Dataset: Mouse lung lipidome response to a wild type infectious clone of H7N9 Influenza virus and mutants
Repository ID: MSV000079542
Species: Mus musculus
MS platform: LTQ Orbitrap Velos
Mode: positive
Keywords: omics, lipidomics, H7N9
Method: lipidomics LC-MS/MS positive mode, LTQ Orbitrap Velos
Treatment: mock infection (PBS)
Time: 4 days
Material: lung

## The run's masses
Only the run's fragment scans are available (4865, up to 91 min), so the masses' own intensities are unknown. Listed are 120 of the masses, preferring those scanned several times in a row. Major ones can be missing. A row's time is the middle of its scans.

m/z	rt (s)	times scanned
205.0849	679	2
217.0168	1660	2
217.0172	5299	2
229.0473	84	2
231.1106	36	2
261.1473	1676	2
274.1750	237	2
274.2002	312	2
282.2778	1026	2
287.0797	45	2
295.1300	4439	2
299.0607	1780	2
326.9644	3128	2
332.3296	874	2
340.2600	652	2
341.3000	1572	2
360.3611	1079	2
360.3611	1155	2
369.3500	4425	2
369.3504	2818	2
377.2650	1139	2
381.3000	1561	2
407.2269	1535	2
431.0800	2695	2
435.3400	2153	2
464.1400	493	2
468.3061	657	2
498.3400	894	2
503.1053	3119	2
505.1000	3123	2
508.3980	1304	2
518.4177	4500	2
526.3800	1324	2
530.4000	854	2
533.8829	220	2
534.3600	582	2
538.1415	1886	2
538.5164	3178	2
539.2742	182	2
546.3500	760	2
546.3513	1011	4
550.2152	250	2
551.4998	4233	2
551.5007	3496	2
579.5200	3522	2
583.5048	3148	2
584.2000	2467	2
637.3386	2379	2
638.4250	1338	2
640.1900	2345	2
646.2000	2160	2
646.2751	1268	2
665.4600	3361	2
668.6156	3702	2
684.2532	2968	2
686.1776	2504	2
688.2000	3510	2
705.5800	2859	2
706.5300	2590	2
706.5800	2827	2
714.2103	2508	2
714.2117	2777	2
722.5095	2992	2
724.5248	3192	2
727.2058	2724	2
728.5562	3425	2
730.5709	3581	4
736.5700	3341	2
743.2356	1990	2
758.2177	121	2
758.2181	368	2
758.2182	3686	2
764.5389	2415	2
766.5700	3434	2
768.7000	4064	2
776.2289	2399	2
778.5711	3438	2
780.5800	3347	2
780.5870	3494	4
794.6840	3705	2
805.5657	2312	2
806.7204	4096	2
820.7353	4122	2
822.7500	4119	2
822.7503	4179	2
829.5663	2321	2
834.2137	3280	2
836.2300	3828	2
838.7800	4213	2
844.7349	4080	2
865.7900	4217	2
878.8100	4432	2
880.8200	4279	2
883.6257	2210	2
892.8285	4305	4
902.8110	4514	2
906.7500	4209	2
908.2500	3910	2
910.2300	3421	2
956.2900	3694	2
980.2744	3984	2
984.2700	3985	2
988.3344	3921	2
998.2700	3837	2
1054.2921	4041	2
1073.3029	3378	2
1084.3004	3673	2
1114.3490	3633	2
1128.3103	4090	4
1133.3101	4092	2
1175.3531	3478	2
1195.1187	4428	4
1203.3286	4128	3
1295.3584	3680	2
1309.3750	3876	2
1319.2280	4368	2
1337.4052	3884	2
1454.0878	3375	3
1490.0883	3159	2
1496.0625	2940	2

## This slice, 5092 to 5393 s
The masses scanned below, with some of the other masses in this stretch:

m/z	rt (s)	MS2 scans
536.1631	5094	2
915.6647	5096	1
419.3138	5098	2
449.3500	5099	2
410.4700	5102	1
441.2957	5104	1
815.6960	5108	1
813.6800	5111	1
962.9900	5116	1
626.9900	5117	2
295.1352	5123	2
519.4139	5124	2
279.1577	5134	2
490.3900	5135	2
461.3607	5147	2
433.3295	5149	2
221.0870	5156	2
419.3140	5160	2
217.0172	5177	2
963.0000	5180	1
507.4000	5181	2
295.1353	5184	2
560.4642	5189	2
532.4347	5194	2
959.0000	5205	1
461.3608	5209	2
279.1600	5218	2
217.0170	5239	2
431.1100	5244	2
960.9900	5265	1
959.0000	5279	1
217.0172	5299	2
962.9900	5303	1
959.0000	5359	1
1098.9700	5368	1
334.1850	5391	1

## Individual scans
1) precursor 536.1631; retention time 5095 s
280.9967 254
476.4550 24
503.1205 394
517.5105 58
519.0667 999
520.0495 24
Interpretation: Reads as siloxane background ion. A better scan would help confirm this.

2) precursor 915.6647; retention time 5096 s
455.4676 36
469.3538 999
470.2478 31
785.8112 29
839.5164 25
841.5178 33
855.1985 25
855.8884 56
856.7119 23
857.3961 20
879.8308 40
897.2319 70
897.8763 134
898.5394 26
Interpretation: Tentative composition C56H92NaO8+. A better scan would help confirm this.

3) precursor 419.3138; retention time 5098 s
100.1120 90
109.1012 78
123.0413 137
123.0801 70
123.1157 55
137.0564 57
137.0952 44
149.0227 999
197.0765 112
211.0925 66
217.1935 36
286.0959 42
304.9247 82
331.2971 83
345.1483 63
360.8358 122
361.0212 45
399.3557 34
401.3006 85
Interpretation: [M+H]+ of C26H42O4; a weak lead is Diisononyl phthalate, CC(C)CCCCCCOC(=O)c1ccccc1C(=O)OCCCCCCC(C)C or something close to it.
Possible structures for C26H42O4 [M+H]+ (probability): Diisononyl phthalate, CC(C)CCCCCCOC(=O)c1ccccc1C(=O)OCCCCCCC(C)C (0.50); none of these (0.50)
Fragment ions: 331.2971: C23H39O+ (loss of C3H4O3); 149.0227: C8H5O3+; 137.0952: C9H13O+; 123.1157: C9H15+; 123.0801: C8H11O+; 109.1012: C8H13+

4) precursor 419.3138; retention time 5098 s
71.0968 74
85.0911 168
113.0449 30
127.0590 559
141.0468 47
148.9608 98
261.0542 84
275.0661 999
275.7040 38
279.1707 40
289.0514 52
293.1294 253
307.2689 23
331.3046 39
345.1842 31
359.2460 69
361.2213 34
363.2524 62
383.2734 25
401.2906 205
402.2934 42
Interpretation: Tentative composition C26H43O4+. A better scan would help confirm this. Some main peaks are unassigned, so the spectrum may be mixed.

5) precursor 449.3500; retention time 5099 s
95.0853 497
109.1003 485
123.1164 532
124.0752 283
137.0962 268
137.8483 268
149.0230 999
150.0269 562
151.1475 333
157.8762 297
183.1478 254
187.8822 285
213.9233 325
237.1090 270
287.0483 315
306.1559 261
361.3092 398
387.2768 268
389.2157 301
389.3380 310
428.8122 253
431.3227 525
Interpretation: Low-mass fragments fit 151.1475 C11H19+, 137.0962 C9H13O+, 124.0752 C7H10NO+, 123.1164 C9H15+, 109.1003 C8H13+, 95.0853 C7H11+. Formula: undetermined. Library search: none.

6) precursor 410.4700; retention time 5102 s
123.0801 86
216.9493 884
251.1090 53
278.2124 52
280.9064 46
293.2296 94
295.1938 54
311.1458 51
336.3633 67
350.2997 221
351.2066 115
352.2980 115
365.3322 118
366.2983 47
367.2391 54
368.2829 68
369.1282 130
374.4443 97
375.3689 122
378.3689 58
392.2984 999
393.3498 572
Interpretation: Tentative composition C28H60N+.

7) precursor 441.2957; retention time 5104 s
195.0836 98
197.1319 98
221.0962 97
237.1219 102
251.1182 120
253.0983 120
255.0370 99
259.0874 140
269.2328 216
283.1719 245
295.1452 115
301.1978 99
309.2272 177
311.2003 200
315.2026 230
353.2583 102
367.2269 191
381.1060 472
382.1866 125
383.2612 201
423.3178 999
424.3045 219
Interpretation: Tentative composition C26H42NaO4+. This ion alone may not settle the call. Some main peaks are unassigned, so the spectrum may be mixed.

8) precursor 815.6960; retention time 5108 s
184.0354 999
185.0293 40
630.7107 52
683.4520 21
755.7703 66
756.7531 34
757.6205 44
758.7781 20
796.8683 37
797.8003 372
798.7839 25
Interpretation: Tentative composition C47H96N2O6P+. A better scan would help confirm this.
Fragment ions: 757.6205: C43H86N2O6P+ (loss of C4H10); 184.0354: C4H11NO5P+

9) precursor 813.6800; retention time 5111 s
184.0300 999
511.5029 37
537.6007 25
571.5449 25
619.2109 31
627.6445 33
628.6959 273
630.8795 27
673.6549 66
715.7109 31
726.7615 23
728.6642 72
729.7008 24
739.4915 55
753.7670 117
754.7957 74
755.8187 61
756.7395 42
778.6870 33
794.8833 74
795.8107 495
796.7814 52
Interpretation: Tentative composition C47H94N2O6P+. A better scan would help confirm this.
Fragment ions: 728.6642: C44H91NO4P+ (loss of C3H3NO2)

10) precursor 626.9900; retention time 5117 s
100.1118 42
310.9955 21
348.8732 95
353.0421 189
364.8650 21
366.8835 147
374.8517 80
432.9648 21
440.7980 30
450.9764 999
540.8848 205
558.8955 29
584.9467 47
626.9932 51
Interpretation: Reads as inorganic or metal-containing ion.

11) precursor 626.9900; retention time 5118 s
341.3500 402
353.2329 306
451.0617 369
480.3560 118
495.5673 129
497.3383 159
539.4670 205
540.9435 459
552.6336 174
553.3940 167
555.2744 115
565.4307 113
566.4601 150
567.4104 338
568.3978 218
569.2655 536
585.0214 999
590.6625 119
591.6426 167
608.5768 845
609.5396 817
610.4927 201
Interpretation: Reads as inorganic or metal-containing ion. A better scan would help confirm this.

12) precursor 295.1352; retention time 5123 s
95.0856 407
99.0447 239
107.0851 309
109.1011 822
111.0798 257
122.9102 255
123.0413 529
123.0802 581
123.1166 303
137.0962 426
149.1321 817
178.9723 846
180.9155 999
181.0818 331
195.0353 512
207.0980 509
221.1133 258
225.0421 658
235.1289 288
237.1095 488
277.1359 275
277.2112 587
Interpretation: Reads as siloxane background ion. A better scan would help confirm this.

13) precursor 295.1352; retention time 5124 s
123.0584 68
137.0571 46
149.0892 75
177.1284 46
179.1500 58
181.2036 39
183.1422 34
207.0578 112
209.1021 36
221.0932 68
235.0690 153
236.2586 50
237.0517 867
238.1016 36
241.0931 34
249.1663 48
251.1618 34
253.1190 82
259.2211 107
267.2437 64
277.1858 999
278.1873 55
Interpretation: Reads as siloxane background ion. A better scan would help confirm this.

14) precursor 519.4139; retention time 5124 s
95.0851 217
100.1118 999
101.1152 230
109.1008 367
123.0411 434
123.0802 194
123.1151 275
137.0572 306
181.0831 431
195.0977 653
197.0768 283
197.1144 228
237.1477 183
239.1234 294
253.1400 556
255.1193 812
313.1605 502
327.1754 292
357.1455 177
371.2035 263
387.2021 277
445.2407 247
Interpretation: Low-mass fragments fit 123.0802 C8H11O+, 109.1008 C8H13+, 100.1118 C6H14N+, 95.0851 C7H11+. Formula: undetermined. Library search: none.

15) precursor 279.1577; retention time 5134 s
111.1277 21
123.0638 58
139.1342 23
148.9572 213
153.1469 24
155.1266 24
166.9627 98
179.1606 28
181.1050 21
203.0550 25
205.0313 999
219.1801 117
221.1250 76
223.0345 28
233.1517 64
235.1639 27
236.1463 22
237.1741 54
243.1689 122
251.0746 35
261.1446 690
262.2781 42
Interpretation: Tentative composition C16H23O4+. Some main peaks are unassigned, so the spectrum may be mixed.

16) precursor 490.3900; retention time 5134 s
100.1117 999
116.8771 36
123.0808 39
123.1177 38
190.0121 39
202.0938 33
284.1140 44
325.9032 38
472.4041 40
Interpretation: Tentative composition C27H56NO4S+.
Fragment ions: 100.1117: C6H14N+

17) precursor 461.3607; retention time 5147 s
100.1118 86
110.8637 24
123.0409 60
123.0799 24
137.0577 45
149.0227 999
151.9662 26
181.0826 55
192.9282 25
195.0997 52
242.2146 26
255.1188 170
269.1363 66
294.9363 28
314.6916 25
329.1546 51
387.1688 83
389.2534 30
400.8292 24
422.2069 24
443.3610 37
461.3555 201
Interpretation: Ion C29H49O4+, likely [M+H]+ of C29H48O4; structure open. Class: Benzene and substituted derivatives. A better scan would help confirm this.
Possible structures for C29H48O4 [M+H]+ (probability): 1-O-decyl 2-O-undecyl benzene-1,2-dicarboxylate, CCCCCCCCCCCOC(=O)c1ccccc1C(=O)OCCCCCCCCCC (0.13); 2-henicosoxycarbonylbenzoic acid, CCCCCCCCCCCCCCCCCCCCCOC(=O)c1ccccc1C(=O)O (0.08); none of these (0.79)
Fragment ions: 149.0227: C8H5O3+

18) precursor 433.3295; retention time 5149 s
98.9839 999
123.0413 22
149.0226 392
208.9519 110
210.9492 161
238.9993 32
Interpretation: Tentative composition C27H45O4+. Some main peaks are unassigned, so the spectrum may be mixed.

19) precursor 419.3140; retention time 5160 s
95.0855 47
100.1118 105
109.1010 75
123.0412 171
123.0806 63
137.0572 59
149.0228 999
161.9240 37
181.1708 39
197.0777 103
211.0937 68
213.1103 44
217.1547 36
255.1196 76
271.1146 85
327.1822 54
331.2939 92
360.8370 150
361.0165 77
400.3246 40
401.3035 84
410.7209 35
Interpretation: Ion C26H43O4+, likely [M+H]+ of C26H42O4; structure open. Class: Benzene and substituted derivatives.
Fragment ions: 401.3035: C26H41O3+ (loss of H2O); 149.0228: C8H5O3+; 123.0806: C8H11O+; 109.1010: C8H13+; 95.0855: C7H11+

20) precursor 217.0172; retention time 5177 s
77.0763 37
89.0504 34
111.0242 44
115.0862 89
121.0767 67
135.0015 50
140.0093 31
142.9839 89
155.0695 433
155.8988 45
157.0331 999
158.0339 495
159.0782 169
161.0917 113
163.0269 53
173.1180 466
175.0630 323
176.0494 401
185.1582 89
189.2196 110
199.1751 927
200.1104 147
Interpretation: Formula: undetermined. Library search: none.

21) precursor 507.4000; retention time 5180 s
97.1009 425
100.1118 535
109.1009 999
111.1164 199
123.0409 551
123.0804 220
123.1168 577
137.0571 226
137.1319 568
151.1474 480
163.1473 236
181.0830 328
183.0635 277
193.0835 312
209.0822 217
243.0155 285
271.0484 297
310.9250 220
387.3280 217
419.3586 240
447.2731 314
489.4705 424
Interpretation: Low-mass fragments fit 163.1473 C12H19+, 151.1474 C11H19+, 137.1319 C10H17+, 123.1168 C9H15+, 123.0804 C8H11O+, 111.1164 C8H15+, 109.1009 C8H13+, 100.1118 C6H14N+, 97.1009 C7H13+. Formula: undetermined. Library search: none.

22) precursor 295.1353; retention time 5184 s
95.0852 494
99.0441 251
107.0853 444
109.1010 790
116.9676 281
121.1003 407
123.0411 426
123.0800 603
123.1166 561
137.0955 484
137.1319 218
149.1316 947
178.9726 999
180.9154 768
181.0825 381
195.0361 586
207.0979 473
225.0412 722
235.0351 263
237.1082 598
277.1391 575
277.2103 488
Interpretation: Low-mass fragments fit 149.1316 C11H17+, 137.1319 C10H17+, 137.0955 C9H13O+, 123.1166 C9H15+, 123.0800 C8H11O+, 121.1003 C9H13+, 109.1010 C8H13+, 107.0853 C8H11+, 99.0441 C5H7O2+, 95.0852 C7H11+. Formula: undetermined. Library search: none.

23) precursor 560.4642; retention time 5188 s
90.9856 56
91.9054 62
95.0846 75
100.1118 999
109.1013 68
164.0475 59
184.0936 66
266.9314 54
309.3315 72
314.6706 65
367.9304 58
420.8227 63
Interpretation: Tentative composition C35H62NO4+. A better scan would help confirm this.
Fragment ions: 109.1013: C8H13+; 100.1118: C6H14N+; 95.0846: C7H11+

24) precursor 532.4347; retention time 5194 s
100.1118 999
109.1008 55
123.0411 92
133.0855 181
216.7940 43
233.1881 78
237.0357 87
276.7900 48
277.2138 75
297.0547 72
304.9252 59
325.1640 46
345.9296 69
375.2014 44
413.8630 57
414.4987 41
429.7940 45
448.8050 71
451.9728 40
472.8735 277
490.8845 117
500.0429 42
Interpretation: Tentative composition C33H58NO4+. A better scan would help confirm this.
Fragment ions: 109.1008: C8H13+; 100.1118: C6H14N+

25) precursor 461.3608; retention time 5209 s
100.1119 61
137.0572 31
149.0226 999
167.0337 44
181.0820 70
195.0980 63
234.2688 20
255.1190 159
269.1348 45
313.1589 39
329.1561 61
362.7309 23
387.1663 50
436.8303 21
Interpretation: Ion C29H49O4+, likely [M+H]+ of C29H48O4; structure open. Class: Benzene and substituted derivatives. A better scan would help confirm this.
Possible structures for C29H48O4 [M+H]+ (probability): 1-O-decyl 2-O-undecyl benzene-1,2-dicarboxylate, CCCCCCCCCCCOC(=O)c1ccccc1C(=O)OCCCCCCCCCC (0.15); 2-henicosoxycarbonylbenzoic acid, CCCCCCCCCCCCCCCCCCCCCOC(=O)c1ccccc1C(=O)O (0.05); none of these (0.80)
Fragment ions: 167.0337: C8H7O4+; 149.0226: C8H5O3+

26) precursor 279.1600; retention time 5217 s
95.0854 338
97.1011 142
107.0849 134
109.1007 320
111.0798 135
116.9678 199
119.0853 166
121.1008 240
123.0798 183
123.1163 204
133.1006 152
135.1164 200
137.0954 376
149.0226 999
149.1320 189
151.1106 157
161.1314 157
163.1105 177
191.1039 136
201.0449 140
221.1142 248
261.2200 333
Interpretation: Low-mass fragments fit 161.1314 C12H17+, 149.1320 C11H17+, 137.0954 C9H13O+, 135.1164 C10H15+, 133.1006 C10H13+, 123.1163 C9H15+, 123.0798 C8H11O+, 121.1008 C9H13+, 119.0853 C9H11+, 109.1007 C8H13+, 107.0849 C8H11+, 97.1011 C7H13+, 95.0854 C7H11+. Tentative formulas, best first: C13H27O4S+, score 0.21. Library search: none.

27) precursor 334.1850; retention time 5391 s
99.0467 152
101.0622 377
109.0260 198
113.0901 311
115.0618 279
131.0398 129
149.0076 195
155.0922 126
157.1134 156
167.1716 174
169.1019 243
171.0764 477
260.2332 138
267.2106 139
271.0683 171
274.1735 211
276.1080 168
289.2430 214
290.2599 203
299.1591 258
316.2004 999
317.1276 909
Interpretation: Low-mass fragments fit 155.0922 C6H11N4O+. Formula: undetermined. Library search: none.

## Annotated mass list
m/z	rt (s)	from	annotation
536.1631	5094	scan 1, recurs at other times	probably a siloxane background ion (perhaps background, or a peak's tail)
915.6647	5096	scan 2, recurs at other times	tentatively C56H92NaO8+ (perhaps background, or a peak's tail)
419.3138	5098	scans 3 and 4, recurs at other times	tentatively Diisononyl phthalate or an isomer, C26H42O4 [M+H]+, usually a lab contaminant (perhaps background, or a peak's tail)
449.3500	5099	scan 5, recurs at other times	unassigned (perhaps background, or a peak's tail)
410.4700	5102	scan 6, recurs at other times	tentatively C28H60N+ (perhaps background, or a peak's tail)
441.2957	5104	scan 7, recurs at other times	tentatively C26H42NaO4+ (the spectrum may be mixed) (perhaps background, or a peak's tail)
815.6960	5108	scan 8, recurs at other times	tentatively C47H96N2O6P+ (perhaps background, or a peak's tail)
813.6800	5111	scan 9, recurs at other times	tentatively C47H94N2O6P+ (perhaps background, or a peak's tail)
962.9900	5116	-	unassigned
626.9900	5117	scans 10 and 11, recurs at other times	probably an inorganic or metal-containing ion (perhaps background, or a peak's tail)
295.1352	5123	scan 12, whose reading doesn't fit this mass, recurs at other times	unassigned (perhaps background, or a peak's tail)
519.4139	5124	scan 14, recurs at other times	unassigned (perhaps background, or a peak's tail)
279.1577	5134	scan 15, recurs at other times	tentatively C16H23O4+ (the spectrum may be mixed) (perhaps background, or a peak's tail)
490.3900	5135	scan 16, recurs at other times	tentatively C27H56NO4S+ (perhaps background, or a peak's tail)
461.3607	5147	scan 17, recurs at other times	probably C29H48O4 [M+H]+ (perhaps background, or a peak's tail)
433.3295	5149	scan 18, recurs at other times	tentatively C27H45O4+ (the spectrum may be mixed) (perhaps background, or a peak's tail)
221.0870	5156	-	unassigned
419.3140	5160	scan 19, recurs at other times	probably C26H42O4 [M+H]+ (perhaps background, or a peak's tail)
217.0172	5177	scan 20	unassigned
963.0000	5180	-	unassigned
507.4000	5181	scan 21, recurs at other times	unassigned (perhaps background, or a peak's tail)
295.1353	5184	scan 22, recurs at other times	unassigned (perhaps background, or a peak's tail)
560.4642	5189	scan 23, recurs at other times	tentatively C35H62NO4+ (perhaps background, or a peak's tail)
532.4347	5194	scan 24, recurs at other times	tentatively C33H58NO4+ (perhaps background, or a peak's tail)
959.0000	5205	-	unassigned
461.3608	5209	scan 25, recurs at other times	probably C29H48O4 [M+H]+ (perhaps background, or a peak's tail)
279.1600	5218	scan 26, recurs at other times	unassigned (perhaps background, or a peak's tail)
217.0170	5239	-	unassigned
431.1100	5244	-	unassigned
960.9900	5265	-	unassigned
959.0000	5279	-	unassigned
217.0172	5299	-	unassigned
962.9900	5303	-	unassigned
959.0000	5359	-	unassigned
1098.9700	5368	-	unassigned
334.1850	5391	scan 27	unassigned